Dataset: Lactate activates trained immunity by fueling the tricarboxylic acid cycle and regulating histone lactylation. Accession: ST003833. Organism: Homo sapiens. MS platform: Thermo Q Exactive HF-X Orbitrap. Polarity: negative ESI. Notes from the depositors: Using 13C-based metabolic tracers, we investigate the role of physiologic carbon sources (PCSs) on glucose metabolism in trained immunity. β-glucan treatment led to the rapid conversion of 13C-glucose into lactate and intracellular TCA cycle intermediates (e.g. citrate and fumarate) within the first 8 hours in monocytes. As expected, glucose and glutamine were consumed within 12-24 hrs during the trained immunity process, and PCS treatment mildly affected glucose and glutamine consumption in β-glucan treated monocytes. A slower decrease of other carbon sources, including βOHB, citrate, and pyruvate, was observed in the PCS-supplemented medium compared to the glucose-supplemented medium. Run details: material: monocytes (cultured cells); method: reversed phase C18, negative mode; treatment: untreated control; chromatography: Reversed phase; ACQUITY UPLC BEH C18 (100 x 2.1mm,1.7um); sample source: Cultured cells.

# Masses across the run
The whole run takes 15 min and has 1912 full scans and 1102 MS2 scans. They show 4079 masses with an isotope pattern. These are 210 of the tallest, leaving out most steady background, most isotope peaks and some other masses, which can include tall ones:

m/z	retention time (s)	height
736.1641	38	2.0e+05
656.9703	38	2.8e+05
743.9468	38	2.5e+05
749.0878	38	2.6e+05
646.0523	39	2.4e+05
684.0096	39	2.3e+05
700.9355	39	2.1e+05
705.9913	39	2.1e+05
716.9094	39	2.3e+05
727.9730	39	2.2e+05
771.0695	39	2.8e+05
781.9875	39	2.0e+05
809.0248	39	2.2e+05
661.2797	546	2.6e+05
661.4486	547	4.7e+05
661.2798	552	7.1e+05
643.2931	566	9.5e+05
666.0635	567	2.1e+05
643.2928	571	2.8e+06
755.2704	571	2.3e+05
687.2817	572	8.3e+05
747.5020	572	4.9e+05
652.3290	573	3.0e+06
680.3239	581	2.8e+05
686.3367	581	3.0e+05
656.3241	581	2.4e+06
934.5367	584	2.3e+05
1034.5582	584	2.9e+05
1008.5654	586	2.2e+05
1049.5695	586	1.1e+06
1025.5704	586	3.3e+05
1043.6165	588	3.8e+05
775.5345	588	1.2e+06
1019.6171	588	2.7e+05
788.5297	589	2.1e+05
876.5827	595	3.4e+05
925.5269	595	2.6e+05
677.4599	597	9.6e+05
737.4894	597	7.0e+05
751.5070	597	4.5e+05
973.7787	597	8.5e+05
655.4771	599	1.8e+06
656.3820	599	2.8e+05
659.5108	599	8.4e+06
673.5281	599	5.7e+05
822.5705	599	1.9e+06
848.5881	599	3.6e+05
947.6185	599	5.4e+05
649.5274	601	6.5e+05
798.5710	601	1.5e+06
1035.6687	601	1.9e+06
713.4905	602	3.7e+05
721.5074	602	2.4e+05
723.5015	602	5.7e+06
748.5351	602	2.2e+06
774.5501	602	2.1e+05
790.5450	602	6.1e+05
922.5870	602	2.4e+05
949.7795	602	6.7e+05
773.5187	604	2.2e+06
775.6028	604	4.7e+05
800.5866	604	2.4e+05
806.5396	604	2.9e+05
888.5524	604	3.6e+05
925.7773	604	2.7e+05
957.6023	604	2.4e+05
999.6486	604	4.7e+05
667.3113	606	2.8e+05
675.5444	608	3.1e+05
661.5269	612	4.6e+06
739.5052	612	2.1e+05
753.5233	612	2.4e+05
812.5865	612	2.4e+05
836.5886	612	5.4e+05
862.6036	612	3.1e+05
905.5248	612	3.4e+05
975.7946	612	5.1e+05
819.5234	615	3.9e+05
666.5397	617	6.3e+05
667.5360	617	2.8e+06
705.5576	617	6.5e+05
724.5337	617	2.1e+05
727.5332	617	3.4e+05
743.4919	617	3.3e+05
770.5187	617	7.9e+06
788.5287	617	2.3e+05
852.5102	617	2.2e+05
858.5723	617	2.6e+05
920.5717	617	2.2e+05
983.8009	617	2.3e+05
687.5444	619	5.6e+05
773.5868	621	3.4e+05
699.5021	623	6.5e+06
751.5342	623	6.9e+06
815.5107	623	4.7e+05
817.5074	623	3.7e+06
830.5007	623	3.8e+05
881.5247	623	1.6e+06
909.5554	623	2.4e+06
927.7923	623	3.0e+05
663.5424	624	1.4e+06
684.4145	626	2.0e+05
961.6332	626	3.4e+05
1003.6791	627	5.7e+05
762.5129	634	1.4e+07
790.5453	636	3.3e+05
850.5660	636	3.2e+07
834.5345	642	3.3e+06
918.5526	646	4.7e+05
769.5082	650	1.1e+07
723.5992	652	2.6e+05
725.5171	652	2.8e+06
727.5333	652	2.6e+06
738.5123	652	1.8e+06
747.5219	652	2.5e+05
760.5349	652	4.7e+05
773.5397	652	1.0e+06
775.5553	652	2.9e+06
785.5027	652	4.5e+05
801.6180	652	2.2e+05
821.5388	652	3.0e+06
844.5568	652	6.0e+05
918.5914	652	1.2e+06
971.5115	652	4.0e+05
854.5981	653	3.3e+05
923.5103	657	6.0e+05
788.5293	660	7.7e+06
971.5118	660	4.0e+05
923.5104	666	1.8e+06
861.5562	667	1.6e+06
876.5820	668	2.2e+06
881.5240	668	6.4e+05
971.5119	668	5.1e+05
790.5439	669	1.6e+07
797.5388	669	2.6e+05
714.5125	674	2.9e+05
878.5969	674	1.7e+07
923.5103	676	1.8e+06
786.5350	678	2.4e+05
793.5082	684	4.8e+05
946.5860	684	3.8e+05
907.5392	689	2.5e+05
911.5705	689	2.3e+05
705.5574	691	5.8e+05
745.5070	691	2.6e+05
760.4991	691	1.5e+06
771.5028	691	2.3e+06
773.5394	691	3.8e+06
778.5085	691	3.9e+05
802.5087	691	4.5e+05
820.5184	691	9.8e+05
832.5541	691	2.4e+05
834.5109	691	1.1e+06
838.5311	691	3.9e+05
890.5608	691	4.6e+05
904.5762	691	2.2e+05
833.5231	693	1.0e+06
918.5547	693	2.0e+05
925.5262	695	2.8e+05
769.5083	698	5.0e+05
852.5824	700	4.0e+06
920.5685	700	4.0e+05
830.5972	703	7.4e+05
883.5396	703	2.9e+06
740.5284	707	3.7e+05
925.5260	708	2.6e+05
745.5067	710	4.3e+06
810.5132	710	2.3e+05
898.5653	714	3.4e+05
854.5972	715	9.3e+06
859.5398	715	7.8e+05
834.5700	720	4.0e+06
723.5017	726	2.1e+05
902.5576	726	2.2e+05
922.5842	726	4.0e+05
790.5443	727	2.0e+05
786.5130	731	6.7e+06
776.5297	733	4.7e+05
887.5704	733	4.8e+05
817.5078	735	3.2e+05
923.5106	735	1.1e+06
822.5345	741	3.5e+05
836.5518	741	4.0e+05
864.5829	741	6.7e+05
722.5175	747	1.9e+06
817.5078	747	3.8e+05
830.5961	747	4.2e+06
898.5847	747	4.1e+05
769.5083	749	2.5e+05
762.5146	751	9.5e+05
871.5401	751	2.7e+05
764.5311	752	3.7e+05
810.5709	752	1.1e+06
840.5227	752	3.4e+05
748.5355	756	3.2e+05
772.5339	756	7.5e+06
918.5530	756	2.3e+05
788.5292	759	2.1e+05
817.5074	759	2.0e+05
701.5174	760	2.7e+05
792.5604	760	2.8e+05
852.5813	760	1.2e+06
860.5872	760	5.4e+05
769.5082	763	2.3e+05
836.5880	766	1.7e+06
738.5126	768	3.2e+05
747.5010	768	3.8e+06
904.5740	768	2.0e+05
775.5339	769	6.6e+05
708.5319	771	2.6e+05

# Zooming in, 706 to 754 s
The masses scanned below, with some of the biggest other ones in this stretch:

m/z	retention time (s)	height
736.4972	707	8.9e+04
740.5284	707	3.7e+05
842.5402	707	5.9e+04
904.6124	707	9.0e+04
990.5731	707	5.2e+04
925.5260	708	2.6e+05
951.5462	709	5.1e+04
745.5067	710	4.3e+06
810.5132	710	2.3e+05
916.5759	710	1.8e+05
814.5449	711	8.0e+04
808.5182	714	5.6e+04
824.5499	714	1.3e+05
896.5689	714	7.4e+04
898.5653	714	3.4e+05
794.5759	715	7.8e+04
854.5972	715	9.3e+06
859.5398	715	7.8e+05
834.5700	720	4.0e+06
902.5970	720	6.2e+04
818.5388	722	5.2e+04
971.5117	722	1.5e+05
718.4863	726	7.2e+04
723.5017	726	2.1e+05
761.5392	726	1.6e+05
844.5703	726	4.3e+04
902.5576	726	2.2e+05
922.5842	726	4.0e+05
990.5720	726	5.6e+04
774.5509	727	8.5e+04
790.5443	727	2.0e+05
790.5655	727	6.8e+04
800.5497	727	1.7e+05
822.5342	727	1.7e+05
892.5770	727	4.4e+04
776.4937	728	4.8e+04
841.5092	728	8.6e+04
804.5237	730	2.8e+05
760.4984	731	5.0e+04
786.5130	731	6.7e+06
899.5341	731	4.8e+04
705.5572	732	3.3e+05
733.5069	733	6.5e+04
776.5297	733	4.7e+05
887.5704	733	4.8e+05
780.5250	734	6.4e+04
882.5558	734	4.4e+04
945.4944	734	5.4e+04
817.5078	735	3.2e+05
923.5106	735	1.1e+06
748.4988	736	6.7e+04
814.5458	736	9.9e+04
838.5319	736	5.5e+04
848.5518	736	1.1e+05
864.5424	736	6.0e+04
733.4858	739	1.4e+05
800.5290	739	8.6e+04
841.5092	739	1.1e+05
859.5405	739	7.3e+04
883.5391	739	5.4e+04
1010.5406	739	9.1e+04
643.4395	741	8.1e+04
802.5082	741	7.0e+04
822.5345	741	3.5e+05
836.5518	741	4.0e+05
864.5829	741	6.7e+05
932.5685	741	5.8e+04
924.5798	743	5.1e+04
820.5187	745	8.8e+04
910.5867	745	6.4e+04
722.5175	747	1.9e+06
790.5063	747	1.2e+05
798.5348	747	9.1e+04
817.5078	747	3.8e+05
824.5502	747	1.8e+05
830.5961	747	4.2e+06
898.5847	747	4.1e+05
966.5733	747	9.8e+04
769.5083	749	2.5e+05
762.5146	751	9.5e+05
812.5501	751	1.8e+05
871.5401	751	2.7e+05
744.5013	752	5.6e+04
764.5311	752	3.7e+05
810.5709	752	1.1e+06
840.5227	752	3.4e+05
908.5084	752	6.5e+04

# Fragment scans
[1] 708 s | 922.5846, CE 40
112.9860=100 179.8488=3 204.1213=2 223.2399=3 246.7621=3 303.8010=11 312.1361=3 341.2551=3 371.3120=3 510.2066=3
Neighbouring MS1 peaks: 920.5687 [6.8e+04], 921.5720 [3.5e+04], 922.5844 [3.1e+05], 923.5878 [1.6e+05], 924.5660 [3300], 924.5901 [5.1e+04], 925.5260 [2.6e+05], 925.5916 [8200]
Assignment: Tentative composition C48H86NNaO12P-. Another ion of the same compound would help confirm this.
Assigned peaks: 112.9860 C2H2NaO4-

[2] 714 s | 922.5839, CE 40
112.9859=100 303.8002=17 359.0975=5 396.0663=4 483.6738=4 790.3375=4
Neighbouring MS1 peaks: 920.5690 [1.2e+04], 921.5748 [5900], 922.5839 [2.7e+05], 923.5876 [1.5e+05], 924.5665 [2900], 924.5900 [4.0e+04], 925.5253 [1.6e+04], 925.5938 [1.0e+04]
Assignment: Ion formula C48H86NNaO12P-; adduct and structure open. Another ion of the same compound would help confirm this.
Assigned peaks: 112.9859 C2H2NaO4-

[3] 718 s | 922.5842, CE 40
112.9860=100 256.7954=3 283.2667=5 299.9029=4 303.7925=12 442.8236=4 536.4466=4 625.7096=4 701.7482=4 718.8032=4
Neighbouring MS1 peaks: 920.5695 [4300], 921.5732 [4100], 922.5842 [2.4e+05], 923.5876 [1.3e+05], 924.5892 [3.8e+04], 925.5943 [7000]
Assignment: Ion formula C48H86NNaO12P-; adduct and structure open. Another ion of the same compound would help confirm this.
Assigned peaks: 112.9860 C2H2NaO4-

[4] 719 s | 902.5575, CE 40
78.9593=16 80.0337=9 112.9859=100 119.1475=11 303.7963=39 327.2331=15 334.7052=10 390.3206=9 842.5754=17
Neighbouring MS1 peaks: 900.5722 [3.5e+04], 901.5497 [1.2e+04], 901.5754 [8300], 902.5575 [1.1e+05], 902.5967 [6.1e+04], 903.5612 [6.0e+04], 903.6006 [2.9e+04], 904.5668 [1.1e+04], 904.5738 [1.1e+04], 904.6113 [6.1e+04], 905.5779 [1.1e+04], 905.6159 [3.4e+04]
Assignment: Ion formula C48H82NNaO11P-; adduct and structure open. Another ion of the same compound would help confirm this.
Assigned peaks: 78.9593 O3P-; 112.9859 C2H2NaO4-; 327.2331 C22H31O2-

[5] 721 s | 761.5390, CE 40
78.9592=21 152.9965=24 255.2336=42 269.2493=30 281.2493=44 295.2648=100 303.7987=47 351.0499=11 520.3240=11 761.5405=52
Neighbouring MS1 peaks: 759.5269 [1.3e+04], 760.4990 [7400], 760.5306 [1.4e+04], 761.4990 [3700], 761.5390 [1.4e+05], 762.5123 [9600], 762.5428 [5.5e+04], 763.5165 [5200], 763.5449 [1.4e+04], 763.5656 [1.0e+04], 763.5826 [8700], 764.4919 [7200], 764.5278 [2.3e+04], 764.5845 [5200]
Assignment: phosphatidylglycerol (or its isomer BMP); PG 35:1; C41H79O10P; [M-H]-. Sum composition; the individual chains are not resolved.
Assigned peaks: 78.9592 O3P-; 152.9965 C3H6O5P-; 255.2336 C16H31O2-; 269.2493 C17H33O2-; 281.2493 C18H33O2-; 295.2648 C19H35O2-; 761.5405 C41H78O10P- (precursor)

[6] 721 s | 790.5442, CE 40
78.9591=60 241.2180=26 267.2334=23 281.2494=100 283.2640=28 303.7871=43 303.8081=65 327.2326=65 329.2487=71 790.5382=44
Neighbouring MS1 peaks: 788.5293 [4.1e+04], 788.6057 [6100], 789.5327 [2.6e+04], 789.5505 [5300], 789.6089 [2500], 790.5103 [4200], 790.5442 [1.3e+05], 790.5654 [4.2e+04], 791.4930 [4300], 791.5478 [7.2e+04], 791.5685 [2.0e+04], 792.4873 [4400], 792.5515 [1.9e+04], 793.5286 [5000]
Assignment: Lipid PE 40:6 (C45H78NO8P, [M-H]-); chains and positions are not fixed.
Assigned peaks: 78.9591 O3P-; 241.2180 C15H29O2-; 267.2334 C17H31O2-; 281.2494 C18H33O2-; 283.2640 C18H35O2-; 329.2487 C22H33O2-; 790.5382 C45H77NO8P- (precursor)

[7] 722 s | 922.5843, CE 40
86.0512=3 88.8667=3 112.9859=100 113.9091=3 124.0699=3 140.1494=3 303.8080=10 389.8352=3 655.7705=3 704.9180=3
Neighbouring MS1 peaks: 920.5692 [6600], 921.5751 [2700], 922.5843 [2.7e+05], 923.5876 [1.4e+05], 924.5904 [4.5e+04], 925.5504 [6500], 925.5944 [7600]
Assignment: Ion formula C48H86NNaO12P-; adduct and structure open. Another ion of the same compound would help confirm this.
Assigned peaks: 112.9859 C2H2NaO4-

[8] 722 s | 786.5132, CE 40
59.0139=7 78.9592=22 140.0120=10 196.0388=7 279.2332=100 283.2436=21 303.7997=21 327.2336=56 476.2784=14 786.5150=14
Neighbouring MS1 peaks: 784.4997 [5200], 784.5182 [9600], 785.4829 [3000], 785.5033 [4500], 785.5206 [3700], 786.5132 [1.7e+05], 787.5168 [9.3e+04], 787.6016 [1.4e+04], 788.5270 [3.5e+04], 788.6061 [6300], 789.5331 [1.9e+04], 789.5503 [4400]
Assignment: phosphatidylethanolamine; PE 18:2_22:6; C45H74NO8P; [M-H]-.
Assigned peaks: 59.0139 C2H3O2-; 78.9592 O3P-; 140.0120 C2H7NO4P-; 196.0388 C5H11NO5P-; 279.2332 C18H31O2-; 283.2436 C21H31-; 327.2336 C22H31O2-; 476.2784 C23H43NO7P-; 786.5150 C45H73NO8P- (precursor)

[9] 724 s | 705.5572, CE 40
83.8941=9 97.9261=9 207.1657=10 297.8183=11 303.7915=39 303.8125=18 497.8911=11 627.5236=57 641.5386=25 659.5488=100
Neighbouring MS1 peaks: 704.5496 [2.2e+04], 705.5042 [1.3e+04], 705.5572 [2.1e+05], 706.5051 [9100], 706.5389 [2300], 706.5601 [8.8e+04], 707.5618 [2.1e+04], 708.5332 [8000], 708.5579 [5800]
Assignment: Neutral losses: CH2O2 to 659.5488, CH2O2 + H2O to 641.5386.

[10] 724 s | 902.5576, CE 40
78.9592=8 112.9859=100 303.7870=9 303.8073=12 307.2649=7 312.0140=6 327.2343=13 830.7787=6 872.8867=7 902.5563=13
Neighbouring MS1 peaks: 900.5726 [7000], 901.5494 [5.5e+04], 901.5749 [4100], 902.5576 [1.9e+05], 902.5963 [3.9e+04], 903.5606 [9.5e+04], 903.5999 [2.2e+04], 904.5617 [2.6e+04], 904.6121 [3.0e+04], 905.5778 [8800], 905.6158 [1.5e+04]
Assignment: Ion formula C48H82NNaO11P-; adduct and structure open. Another ion of the same compound would help confirm this.
Assigned peaks: 78.9592 O3P-; 112.9859 C2H2NaO4-; 307.2649 C20H35O2-; 327.2343 C22H31O2-; 902.5563 C48H82NNaO11P- (precursor)

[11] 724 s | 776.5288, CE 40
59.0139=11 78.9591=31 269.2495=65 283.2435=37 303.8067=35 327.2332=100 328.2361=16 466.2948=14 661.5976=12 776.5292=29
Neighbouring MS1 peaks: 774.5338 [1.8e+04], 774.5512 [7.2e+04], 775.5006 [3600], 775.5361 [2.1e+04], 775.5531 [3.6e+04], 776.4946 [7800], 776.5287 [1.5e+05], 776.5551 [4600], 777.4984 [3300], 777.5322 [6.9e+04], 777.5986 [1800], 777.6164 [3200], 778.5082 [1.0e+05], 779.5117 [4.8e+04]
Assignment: Likely formula C44H76NO8P ([M-H]-, ion C44H75NO8P-).
Assigned peaks: 59.0139 C2H3O2-; 78.9591 O3P-; 269.2495 C17H33O2-; 283.2435 C21H31-; 327.2332 C22H31O2-; 466.2948 C22H45NO7P-; 776.5292 C44H75NO8P- (precursor)

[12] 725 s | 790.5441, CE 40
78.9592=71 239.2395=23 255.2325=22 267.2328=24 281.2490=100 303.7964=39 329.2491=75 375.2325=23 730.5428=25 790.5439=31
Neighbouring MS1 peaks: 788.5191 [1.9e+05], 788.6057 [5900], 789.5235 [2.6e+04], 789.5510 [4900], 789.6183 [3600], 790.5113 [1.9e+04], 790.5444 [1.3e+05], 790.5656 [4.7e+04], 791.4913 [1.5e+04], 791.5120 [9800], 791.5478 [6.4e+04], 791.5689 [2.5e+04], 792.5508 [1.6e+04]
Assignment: Lipid: PE 18:1_22:5 (C45H78NO8P, [M-H]-).
Assigned peaks: 78.9592 O3P-; 239.2395 C16H31O-; 255.2325 C16H31O2-; 267.2328 C17H31O2-; 281.2490 C18H33O2-; 329.2491 C22H33O2-; 790.5439 C45H77NO8P- (precursor)

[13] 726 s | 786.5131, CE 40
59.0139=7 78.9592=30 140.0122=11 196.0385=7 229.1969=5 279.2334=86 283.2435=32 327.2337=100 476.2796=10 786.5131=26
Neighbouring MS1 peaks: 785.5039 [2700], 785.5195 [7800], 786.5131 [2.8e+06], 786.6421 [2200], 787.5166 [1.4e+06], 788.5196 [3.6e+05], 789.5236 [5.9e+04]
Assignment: phosphatidylethanolamine; PE 18:2_22:6; C45H74NO8P; [M-H]-.
Assigned peaks: 59.0139 C2H3O2-; 78.9592 O3P-; 140.0122 C2H7NO4P-; 196.0385 C5H11NO5P-; 229.1969 C17H25-; 279.2334 C18H31O2-; 283.2435 C21H31-; 327.2337 C22H31O2-; 786.5131 C45H73NO8P- (precursor)

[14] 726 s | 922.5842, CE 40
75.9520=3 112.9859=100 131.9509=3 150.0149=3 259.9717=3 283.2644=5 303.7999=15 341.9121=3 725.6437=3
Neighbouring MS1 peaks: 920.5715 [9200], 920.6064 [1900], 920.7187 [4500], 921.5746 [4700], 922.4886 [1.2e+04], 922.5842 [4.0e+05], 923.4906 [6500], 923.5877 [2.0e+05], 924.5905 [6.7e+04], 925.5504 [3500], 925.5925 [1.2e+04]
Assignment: Ion formula C48H86NNaO12P-; adduct and structure open. Another ion of the same compound would help confirm this.
Assigned peaks: 112.9859 C2H2NaO4-; 283.2644 C18H35O2-

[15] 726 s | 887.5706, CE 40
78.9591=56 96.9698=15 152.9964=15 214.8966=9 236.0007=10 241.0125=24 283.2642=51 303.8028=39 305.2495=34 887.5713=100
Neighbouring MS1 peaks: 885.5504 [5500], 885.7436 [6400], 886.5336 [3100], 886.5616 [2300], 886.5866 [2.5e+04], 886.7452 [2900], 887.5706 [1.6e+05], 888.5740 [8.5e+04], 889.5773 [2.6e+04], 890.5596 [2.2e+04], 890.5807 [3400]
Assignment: Fragments are those of a phosphatidylinositol. Mass fits PI 18:0_20:3, C47H85O13P, as [M-H]-.
Assigned peaks: 78.9591 O3P-; 96.9698 H2O4P-; 152.9964 C3H6O5P-; 241.0125 C6H10O8P-; 283.2642 C18H35O2-; 305.2495 C20H33O2-; 887.5713 C47H84O13P- (precursor)

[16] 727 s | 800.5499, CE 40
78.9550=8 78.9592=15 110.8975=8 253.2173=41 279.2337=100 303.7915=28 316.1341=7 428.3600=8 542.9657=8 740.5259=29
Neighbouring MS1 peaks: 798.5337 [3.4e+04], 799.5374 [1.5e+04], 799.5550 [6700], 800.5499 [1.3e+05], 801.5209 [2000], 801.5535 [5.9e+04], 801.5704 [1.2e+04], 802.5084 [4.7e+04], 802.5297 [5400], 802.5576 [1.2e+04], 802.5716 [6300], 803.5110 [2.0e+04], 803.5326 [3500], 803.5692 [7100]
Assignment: The fragments point to phosphatidylcholine: PC 16:1_18:2, C42H78NO8P, [M+HCOO]-.
Assigned peaks: 78.9592 O3P-; 253.2173 C16H29O2-; 279.2337 C18H31O2-; 740.5259 C41H75NO8P-

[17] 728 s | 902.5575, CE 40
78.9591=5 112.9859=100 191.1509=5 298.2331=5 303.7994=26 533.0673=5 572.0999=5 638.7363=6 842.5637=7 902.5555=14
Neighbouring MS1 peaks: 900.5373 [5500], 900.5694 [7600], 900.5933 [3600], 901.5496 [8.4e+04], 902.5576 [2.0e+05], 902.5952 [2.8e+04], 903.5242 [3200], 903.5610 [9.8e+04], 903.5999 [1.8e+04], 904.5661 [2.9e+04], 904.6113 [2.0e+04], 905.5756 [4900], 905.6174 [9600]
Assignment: Ion formula C48H82NNaO11P-; adduct and structure open. Another ion of the same compound would help confirm this.
Assigned peaks: 78.9591 O3P-; 112.9859 C2H2NaO4-; 902.5555 C48H82NNaO11P- (precursor)

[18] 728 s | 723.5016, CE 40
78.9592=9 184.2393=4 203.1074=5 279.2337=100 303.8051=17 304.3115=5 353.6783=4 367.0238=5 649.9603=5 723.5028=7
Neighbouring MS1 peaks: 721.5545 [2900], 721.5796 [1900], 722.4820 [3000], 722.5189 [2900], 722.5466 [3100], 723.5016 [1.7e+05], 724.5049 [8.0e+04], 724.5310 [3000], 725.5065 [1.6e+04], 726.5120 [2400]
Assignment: Likely formula C41H73O8P ([M-H]-, ion C41H72O8P-).
Assigned peaks: 78.9592 O3P-; 203.1074 C13H15O2-; 279.2337 C18H31O2-; 723.5028 C41H72O8P- (precursor)

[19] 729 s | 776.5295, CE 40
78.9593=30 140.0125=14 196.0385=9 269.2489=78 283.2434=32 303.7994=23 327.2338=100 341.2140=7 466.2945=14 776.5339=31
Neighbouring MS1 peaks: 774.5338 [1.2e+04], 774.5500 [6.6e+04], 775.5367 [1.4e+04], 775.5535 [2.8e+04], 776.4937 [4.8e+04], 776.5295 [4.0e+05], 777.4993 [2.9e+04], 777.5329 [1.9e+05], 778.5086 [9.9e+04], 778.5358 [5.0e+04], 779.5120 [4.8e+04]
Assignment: Level 3: PE 17:0_22:6 | C44H76NO8P | [M-H]-. Chain lengths come from the fragments; sn-positions and double-bond positions are open.
Assigned peaks: 78.9593 O3P-; 140.0125 C2H7NO4P-; 196.0385 C5H11NO5P-; 269.2489 C17H33O2-; 283.2434 C21H31-; 327.2338 C22H31O2-; 341.2140 C22H29O3-; 466.2945 C22H45NO7P-; 776.5339 C44H75NO8P- (precursor)

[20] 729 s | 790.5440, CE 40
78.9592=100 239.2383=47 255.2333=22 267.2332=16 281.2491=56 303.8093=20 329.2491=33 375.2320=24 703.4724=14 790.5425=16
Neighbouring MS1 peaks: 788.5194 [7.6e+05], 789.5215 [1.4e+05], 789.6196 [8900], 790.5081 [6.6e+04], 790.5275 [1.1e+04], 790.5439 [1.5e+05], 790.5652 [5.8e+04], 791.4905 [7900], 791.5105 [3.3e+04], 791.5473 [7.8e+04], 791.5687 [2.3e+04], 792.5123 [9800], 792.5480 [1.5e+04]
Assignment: Lipid: PE 18:1_22:5 (C45H78NO8P, [M-H]-).
Assigned peaks: 78.9592 O3P-; 239.2383 C16H31O-; 255.2333 C16H31O2-; 267.2332 C17H31O2-; 281.2491 C18H33O2-; 329.2491 C22H33O2-; 703.4724 C41H68O7P-; 790.5425 C45H77NO8P- (precursor)

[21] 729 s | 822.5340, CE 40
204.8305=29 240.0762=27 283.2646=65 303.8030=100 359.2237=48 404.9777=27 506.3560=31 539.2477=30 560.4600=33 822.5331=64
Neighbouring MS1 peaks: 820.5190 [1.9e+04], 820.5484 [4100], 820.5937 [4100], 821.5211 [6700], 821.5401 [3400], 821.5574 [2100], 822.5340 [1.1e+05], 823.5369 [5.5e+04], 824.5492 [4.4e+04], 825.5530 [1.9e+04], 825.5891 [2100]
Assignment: Elutes with scan 16, and together they fit one molecule, C42H78NO8P, as [M+HCOO]- there and [M-H+HCOONa]- here. That would make the ion C43H78NNaO10P-.
Assigned peaks: 283.2646 C18H35O2-; 359.2237 C22H31O4-; 506.3560 C30H51O4P-•; 822.5331 C43H78NNaO10P- (precursor)

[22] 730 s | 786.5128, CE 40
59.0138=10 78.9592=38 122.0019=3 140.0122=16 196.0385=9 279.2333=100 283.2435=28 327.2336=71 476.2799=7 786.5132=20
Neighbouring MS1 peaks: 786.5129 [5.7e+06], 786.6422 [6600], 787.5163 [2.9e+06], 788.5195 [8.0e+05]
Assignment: phosphatidylethanolamine; PE 18:2_22:6; C45H74NO8P; [M-H]-.
Assigned peaks: 59.0138 C2H3O2-; 78.9592 O3P-; 140.0122 C2H7NO4P-; 196.0385 C5H11NO5P-; 279.2333 C18H31O2-; 283.2435 C21H31-; 327.2336 C22H31O2-; 786.5132 C45H73NO8P- (precursor)

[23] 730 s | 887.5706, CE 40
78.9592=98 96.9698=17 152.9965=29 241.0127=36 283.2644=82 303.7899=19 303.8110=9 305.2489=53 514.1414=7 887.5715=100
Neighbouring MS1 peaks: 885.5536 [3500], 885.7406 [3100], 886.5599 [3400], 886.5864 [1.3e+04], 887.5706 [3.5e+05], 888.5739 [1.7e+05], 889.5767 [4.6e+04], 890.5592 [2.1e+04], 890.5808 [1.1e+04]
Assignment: Fragments are those of a phosphatidylinositol. Mass fits PI 18:0_20:3, C47H85O13P, as [M-H]-.
Assigned peaks: 78.9592 O3P-; 96.9698 H2O4P-; 152.9965 C3H6O5P-; 241.0127 C6H10O8P-; 283.2644 C18H35O2-; 305.2489 C20H33O2-; 887.5715 C47H84O13P- (precursor)

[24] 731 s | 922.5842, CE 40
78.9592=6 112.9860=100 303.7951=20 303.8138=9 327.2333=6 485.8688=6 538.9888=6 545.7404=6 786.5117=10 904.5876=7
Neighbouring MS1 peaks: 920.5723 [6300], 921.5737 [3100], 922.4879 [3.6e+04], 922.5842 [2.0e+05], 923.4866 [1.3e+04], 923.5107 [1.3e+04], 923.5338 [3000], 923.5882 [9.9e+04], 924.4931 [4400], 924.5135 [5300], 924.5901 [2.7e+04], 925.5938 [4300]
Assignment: Ion formula C48H86NNaO12P-; adduct and structure open. Another ion of the same compound would help confirm this.
Assigned peaks: 78.9592 O3P-; 112.9860 C2H2NaO4-; 327.2333 C22H31O2-

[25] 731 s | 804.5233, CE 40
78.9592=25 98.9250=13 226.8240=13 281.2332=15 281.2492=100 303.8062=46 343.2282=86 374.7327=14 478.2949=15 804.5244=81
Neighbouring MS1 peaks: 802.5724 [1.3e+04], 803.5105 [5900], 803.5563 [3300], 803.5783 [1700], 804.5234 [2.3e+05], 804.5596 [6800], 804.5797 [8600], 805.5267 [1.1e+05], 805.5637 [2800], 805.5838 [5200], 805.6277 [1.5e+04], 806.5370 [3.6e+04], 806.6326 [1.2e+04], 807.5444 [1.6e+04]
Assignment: Likely formula C45H76NO9P ([M-H]-, ion C45H75NO9P-).
Assigned peaks: 78.9592 O3P-; 281.2492 C18H33O2-; 343.2282 C22H31O3-; 804.5244 C45H75NO9P- (precursor)

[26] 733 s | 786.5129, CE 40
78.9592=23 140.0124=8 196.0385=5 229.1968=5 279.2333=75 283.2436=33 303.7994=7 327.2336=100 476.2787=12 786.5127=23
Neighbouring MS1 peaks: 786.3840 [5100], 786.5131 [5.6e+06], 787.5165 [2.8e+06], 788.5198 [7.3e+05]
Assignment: phosphatidylethanolamine; PE 18:2_22:6; C45H74NO8P; [M-H]-. Chain lengths come from the fragments; sn-positions and double-bond positions are open.
Assigned peaks: 78.9592 O3P-; 140.0124 C2H7NO4P-; 196.0385 C5H11NO5P-; 229.1968 C17H25-; 279.2333 C18H31O2-; 283.2436 C21H31-; 327.2336 C22H31O2-; 476.2787 C23H43NO7P-; 786.5127 C45H73NO8P- (precursor)

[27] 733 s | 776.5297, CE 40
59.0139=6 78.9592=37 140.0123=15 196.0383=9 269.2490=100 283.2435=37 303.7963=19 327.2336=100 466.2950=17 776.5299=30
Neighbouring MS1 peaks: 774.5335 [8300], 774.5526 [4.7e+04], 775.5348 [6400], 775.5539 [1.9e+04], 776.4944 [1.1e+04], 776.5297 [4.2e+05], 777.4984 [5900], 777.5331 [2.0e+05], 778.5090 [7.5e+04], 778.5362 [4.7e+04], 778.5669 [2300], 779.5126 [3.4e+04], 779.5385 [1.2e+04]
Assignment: The fragments point to phosphatidylethanolamine: PE 17:0_22:6, C44H76NO8P, [M-H]-. Chain lengths come from the fragments; sn-positions and double-bond positions are open.
Assigned peaks: 59.0139 C2H3O2-; 78.9592 O3P-; 140.0123 C2H7NO4P-; 196.0383 C5H11NO5P-; 269.2490 C17H33O2-; 283.2435 C21H31-; 327.2336 C22H31O2-; 776.5299 C44H75NO8P- (precursor)

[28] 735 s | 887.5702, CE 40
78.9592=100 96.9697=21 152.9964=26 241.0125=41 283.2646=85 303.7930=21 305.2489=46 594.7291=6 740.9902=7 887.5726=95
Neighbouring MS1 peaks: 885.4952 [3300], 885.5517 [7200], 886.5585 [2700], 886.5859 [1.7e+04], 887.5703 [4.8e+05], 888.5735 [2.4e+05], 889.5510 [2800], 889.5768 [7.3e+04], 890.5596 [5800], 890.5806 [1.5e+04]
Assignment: Level 3: PI 18:0_20:3 | C47H85O13P | [M-H]-. Double-bond positions are not determined.
Assigned peaks: 78.9592 O3P-; 96.9697 H2O4P-; 152.9964 C3H6O5P-; 241.0125 C6H10O8P-; 283.2646 C18H35O2-; 305.2489 C20H33O2-; 887.5726 C47H84O13P- (precursor)

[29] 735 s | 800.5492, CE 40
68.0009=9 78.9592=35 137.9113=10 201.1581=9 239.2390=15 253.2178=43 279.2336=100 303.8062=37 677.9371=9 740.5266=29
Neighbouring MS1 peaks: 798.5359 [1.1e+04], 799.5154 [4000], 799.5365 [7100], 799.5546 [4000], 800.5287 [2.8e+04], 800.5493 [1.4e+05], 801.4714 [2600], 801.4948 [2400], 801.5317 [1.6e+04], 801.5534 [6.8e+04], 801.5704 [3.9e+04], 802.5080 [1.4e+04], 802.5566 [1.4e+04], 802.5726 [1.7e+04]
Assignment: Level 3: PC 16:1_18:2 | C42H78NO8P | [M+HCOO]-. Double-bond positions are not determined.
Assigned peaks: 78.9592 O3P-; 239.2390 C16H31O-; 253.2178 C16H29O2-; 279.2336 C18H31O2-; 740.5266 C41H75NO8P-

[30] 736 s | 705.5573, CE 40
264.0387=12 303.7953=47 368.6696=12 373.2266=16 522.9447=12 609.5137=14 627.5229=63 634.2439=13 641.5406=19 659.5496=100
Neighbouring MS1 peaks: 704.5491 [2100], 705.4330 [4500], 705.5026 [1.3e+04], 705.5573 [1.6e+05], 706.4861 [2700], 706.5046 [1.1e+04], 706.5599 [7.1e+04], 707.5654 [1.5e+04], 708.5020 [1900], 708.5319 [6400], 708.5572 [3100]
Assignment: Neutral losses: CH2O2 to 659.5496.

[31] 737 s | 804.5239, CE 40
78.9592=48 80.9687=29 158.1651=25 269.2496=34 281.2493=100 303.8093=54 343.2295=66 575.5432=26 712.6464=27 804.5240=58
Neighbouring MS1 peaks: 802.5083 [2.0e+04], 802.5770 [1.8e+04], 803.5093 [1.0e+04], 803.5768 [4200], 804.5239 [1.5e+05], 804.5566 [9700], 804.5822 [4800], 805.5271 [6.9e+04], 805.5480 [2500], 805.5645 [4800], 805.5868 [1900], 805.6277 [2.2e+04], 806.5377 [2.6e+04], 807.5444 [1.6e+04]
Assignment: Probably PE 40:7;O, C45H76NO9P, as [M-H]-.

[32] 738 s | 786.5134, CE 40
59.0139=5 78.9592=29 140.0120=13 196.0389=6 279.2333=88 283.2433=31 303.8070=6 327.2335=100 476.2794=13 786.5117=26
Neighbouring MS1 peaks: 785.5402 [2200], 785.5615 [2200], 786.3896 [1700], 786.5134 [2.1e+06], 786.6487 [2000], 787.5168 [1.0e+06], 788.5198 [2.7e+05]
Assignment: PE 18:2_22:6, C45H74NO8P, [M-H]-; phosphatidylethanolamine by its class-specific fragments. Double-bond positions are not determined.
Assigned peaks: 59.0139 C2H3O2-; 78.9592 O3P-; 140.0120 C2H7NO4P-; 196.0389 C5H11NO5P-; 279.2333 C18H31O2-; 283.2433 C21H31-; 327.2335 C22H31O2-; 786.5117 C45H73NO8P- (precursor)

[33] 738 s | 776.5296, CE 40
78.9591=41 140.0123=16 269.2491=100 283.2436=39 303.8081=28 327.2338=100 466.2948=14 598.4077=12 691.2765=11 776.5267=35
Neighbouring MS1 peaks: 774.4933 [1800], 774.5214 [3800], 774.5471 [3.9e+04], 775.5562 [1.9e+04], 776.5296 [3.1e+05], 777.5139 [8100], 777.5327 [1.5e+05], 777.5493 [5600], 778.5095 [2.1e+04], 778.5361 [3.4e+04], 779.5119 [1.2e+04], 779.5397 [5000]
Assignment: Lipid: PE 17:0_22:6 (C44H76NO8P, [M-H]-). Chain lengths come from the fragments; sn-positions and double-bond positions are open.
Assigned peaks: 78.9591 O3P-; 140.0123 C2H7NO4P-; 269.2491 C17H33O2-; 283.2436 C21H31-; 327.2338 C22H31O2-; 776.5267 C44H75NO8P- (precursor)

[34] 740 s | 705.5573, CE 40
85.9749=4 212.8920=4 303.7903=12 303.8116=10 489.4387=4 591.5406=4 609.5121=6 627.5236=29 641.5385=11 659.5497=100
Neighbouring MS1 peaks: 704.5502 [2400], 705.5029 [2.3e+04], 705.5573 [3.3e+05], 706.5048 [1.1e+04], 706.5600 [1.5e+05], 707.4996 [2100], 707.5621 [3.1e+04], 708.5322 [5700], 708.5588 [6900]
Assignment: Neutral losses: CH2O2 to 659.5497, CH2O2 + H2O to 641.5385. Ranked ion formulas (unconfirmed): C40H73N4O6- 0.25; C38H78N2O7P- 0.09.

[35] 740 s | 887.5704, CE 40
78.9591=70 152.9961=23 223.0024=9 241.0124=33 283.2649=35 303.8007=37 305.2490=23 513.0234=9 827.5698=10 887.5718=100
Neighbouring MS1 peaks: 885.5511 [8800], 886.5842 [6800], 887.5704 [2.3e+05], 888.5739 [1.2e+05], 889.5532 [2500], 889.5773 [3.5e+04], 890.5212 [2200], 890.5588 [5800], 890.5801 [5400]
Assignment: Fragments are those of a phosphatidylinositol. Mass fits PI 18:0_20:3, C47H85O13P, as [M-H]-. Double-bond positions are not determined.
Assigned peaks: 78.9591 O3P-; 152.9961 C3H6O5P-; 223.0024 C6H8O7P-; 241.0124 C6H10O8P-; 283.2649 C18H35O2-; 305.2490 C20H33O2-; 887.5718 C47H84O13P- (precursor)

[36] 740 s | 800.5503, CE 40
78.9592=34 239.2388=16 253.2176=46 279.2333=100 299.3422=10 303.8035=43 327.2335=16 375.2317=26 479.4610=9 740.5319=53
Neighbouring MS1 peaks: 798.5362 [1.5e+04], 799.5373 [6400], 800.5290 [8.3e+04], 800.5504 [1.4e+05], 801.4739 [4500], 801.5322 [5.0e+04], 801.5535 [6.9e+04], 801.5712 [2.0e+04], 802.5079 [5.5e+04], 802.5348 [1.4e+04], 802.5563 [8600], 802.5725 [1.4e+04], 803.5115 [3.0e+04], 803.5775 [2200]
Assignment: Likely formula C42H78NO8P ([M+HCOO]-, ion C43H79NO10P-).
Assigned peaks: 78.9592 O3P-; 239.2388 C16H31O-; 253.2176 C16H29O2-; 279.2333 C18H31O2-; 327.2335 C22H31O2-; 375.2317 C19H36O5P-; 479.4610 C35H59-

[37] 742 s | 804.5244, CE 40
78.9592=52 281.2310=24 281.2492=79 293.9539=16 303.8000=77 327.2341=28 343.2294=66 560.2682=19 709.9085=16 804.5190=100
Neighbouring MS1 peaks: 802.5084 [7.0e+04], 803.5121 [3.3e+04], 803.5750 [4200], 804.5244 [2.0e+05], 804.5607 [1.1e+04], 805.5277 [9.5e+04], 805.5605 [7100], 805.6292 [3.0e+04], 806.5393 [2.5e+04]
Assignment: Likely formula C45H76NO9P ([M-H]-, ion C45H75NO9P-).
Assigned peaks: 78.9592 O3P-; 281.2492 C18H33O2-; 327.2341 C22H31O2-; 343.2294 C22H31O3-; 804.5190 C45H75NO9P- (precursor)
Candidates for C45H76NO9P [M-H]-, with the chance of each: CCC=CCC=CCC=CCC=CCC=CCC=CCCC(=O)OC(COC(=O)CCCCCCCCCCCCCCC)COP(=O)(O)OCC(N)C(C)=O, p=10%; none of these, p=90%

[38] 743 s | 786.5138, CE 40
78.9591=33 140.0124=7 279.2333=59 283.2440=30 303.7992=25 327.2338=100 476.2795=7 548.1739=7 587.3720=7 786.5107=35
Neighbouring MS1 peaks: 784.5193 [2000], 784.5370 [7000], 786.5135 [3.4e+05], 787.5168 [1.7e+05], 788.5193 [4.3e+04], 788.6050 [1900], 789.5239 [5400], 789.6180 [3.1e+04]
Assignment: phosphatidylethanolamine; PE 18:2_22:6; C45H74NO8P; [M-H]-. Chain lengths come from the fragments; sn-positions and double-bond positions are open.
Assigned peaks: 78.9591 O3P-; 140.0124 C2H7NO4P-; 279.2333 C18H31O2-; 283.2440 C21H31-; 327.2338 C22H31O2-; 587.3720 C31H56O8P-; 786.5107 C45H73NO8P- (precursor)

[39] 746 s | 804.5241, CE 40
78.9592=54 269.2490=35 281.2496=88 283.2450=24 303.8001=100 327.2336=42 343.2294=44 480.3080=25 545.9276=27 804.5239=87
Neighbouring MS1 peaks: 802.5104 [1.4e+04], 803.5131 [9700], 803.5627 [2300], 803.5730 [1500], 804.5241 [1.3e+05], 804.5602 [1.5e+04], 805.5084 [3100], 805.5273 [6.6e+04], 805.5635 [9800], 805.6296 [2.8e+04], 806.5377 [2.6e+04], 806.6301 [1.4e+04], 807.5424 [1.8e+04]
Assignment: Tentative composition C45H75NO9P-.
Assigned peaks: 78.9592 O3P-; 269.2490 C17H33O2-; 281.2496 C18H33O2-; 283.2450 C21H31-; 327.2336 C22H31O2-; 343.2294 C22H31O3-; 804.5239 C45H75NO9P- (precursor)

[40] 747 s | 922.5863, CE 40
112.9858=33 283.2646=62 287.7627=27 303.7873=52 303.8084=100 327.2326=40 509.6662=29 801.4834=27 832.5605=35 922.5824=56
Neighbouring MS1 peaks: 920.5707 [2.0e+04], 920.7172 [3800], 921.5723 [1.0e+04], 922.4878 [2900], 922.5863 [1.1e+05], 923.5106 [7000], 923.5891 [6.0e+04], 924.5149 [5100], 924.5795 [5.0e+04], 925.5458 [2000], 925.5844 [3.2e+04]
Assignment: Tentative composition C48H86NNaO12P-. Another ion of the same compound would help confirm this. Much of the strong signal is not assigned to this ion.

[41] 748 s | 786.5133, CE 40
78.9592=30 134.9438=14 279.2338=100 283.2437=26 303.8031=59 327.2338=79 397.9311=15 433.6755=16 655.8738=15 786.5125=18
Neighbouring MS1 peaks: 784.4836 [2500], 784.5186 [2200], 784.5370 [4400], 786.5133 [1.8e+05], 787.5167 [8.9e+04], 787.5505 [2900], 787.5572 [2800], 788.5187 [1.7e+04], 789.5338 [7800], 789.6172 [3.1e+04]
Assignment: Likely formula C45H74NO8P ([M-H]-, ion C45H73NO8P-).
Assigned peaks: 78.9592 O3P-; 279.2338 C18H31O2-; 283.2437 C21H31-; 327.2338 C22H31O2-; 786.5125 C45H73NO8P- (precursor)

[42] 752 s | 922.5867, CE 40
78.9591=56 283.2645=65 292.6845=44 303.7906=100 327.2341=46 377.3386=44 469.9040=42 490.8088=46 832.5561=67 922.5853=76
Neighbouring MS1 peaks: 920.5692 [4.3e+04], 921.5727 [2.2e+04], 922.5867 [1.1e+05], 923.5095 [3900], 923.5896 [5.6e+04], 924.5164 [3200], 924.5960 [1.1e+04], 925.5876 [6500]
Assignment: Tentative composition C50H85NO12P-. Much of the strong signal is not assigned to this ion.

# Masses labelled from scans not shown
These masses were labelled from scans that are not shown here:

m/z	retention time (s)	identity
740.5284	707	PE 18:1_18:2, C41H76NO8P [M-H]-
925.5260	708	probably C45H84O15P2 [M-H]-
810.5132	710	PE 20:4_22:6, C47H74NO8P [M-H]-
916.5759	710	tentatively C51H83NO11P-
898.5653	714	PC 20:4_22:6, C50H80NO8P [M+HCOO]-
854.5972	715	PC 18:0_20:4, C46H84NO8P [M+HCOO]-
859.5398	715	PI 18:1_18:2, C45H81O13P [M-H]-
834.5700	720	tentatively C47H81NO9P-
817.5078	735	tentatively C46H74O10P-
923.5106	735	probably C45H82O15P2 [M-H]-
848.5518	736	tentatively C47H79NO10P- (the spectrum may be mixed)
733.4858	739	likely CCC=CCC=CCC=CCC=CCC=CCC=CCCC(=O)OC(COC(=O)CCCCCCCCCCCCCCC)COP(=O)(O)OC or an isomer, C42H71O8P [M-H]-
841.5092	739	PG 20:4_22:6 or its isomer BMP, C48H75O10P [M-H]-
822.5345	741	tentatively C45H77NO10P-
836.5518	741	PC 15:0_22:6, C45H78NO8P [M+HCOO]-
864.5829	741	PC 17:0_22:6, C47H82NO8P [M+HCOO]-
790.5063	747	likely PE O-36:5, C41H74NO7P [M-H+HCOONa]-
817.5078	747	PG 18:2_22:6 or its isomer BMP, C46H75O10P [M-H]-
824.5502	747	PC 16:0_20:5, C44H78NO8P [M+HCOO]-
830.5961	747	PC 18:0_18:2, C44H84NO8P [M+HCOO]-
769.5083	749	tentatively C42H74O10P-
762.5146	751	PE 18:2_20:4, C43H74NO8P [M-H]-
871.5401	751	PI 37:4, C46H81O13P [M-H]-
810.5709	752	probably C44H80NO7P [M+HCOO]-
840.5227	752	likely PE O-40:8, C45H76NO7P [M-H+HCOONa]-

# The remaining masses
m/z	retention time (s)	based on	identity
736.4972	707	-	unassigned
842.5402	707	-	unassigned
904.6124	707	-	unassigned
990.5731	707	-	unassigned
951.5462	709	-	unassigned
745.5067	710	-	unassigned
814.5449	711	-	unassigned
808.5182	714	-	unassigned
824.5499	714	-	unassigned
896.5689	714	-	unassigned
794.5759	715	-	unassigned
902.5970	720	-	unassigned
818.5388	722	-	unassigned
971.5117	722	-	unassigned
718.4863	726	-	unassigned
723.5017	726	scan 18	probably C41H73O8P [M-H]-
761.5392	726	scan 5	PG 35:1 or its isomer BMP, C41H79O10P [M-H]-
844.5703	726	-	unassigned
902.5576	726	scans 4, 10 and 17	probably C48H82NNaO11P-
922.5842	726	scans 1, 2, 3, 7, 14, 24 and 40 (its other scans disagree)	tentatively C48H86NNaO12P-
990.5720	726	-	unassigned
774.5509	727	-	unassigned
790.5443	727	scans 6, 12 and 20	PE 40:6, C45H78NO8P [M-H]-
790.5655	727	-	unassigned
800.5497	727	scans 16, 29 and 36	PC 16:1_18:2, C42H78NO8P [M+HCOO]-
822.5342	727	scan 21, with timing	probably [M-H+HCOONa]- of the molecule that gives 800.5497 (PC 16:1_18:2)
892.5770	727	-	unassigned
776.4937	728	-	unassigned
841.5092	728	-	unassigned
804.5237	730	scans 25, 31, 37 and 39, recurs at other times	likely PE 40:7;O, C45H76NO9P [M-H]- (perhaps background, or a peak's tail)
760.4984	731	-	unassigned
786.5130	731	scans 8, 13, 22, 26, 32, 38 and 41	PE 18:2_22:6, C45H74NO8P [M-H]-
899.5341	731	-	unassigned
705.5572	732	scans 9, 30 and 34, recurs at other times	unassigned (perhaps background, or a peak's tail)
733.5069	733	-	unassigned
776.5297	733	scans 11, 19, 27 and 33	PE 17:0_22:6, C44H76NO8P [M-H]-
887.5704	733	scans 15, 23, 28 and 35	PI 18:0_20:3, C47H85O13P [M-H]-
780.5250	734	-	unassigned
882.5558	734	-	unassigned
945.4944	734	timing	probably [M+Na-2H]- of the molecule that gives 923.5106 (C45H82O15P2)
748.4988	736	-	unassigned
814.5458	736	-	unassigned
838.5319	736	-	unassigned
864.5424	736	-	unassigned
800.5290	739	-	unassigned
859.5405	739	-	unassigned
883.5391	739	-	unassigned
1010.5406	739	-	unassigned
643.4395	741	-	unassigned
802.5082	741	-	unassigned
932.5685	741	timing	probably [M+HCOO+HCOONa]- of the molecule that gives 864.5829 (PC 17:0_22:6)
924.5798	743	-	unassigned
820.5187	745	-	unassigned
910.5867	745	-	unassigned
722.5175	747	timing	probably [M-H]- of the molecule that gives 790.5063 (likely PE O-36:5)
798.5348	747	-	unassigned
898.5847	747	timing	probably [M+HCOO+HCOONa]- of the molecule that gives 830.5961 (PC 18:0_18:2)
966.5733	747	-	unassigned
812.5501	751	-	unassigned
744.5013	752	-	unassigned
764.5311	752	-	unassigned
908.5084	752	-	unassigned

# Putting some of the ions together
- At 727 s, 2 masses probably come from one molecule, PC 16:1_18:2 (C42H78NO8P): 800.5497 [M+HCOO]- and 822.5342 [M-H+HCOONa]-.
- At 735 s, 2 masses probably come from one molecule, C45H82O15P2: 923.5106 [M-H]- and 945.4944 [M+Na-2H]-.
- At 741 s, 2 masses probably come from one molecule, PC 17:0_22:6 (C47H82NO8P): 864.5829 [M+HCOO]- and 932.5685 [M+HCOO+HCOONa]-.
- At 747 s, 2 masses probably come from one molecule, PC 18:0_18:2 (C44H84NO8P): 830.5961 [M+HCOO]- and 898.5847 [M+HCOO+HCOONa]-.
- At 747 s, 2 masses probably come from one molecule, likely PE O-36:5 (C41H74NO7P): 790.5063 [M-H+HCOONa]- and 722.5175 [M-H]-.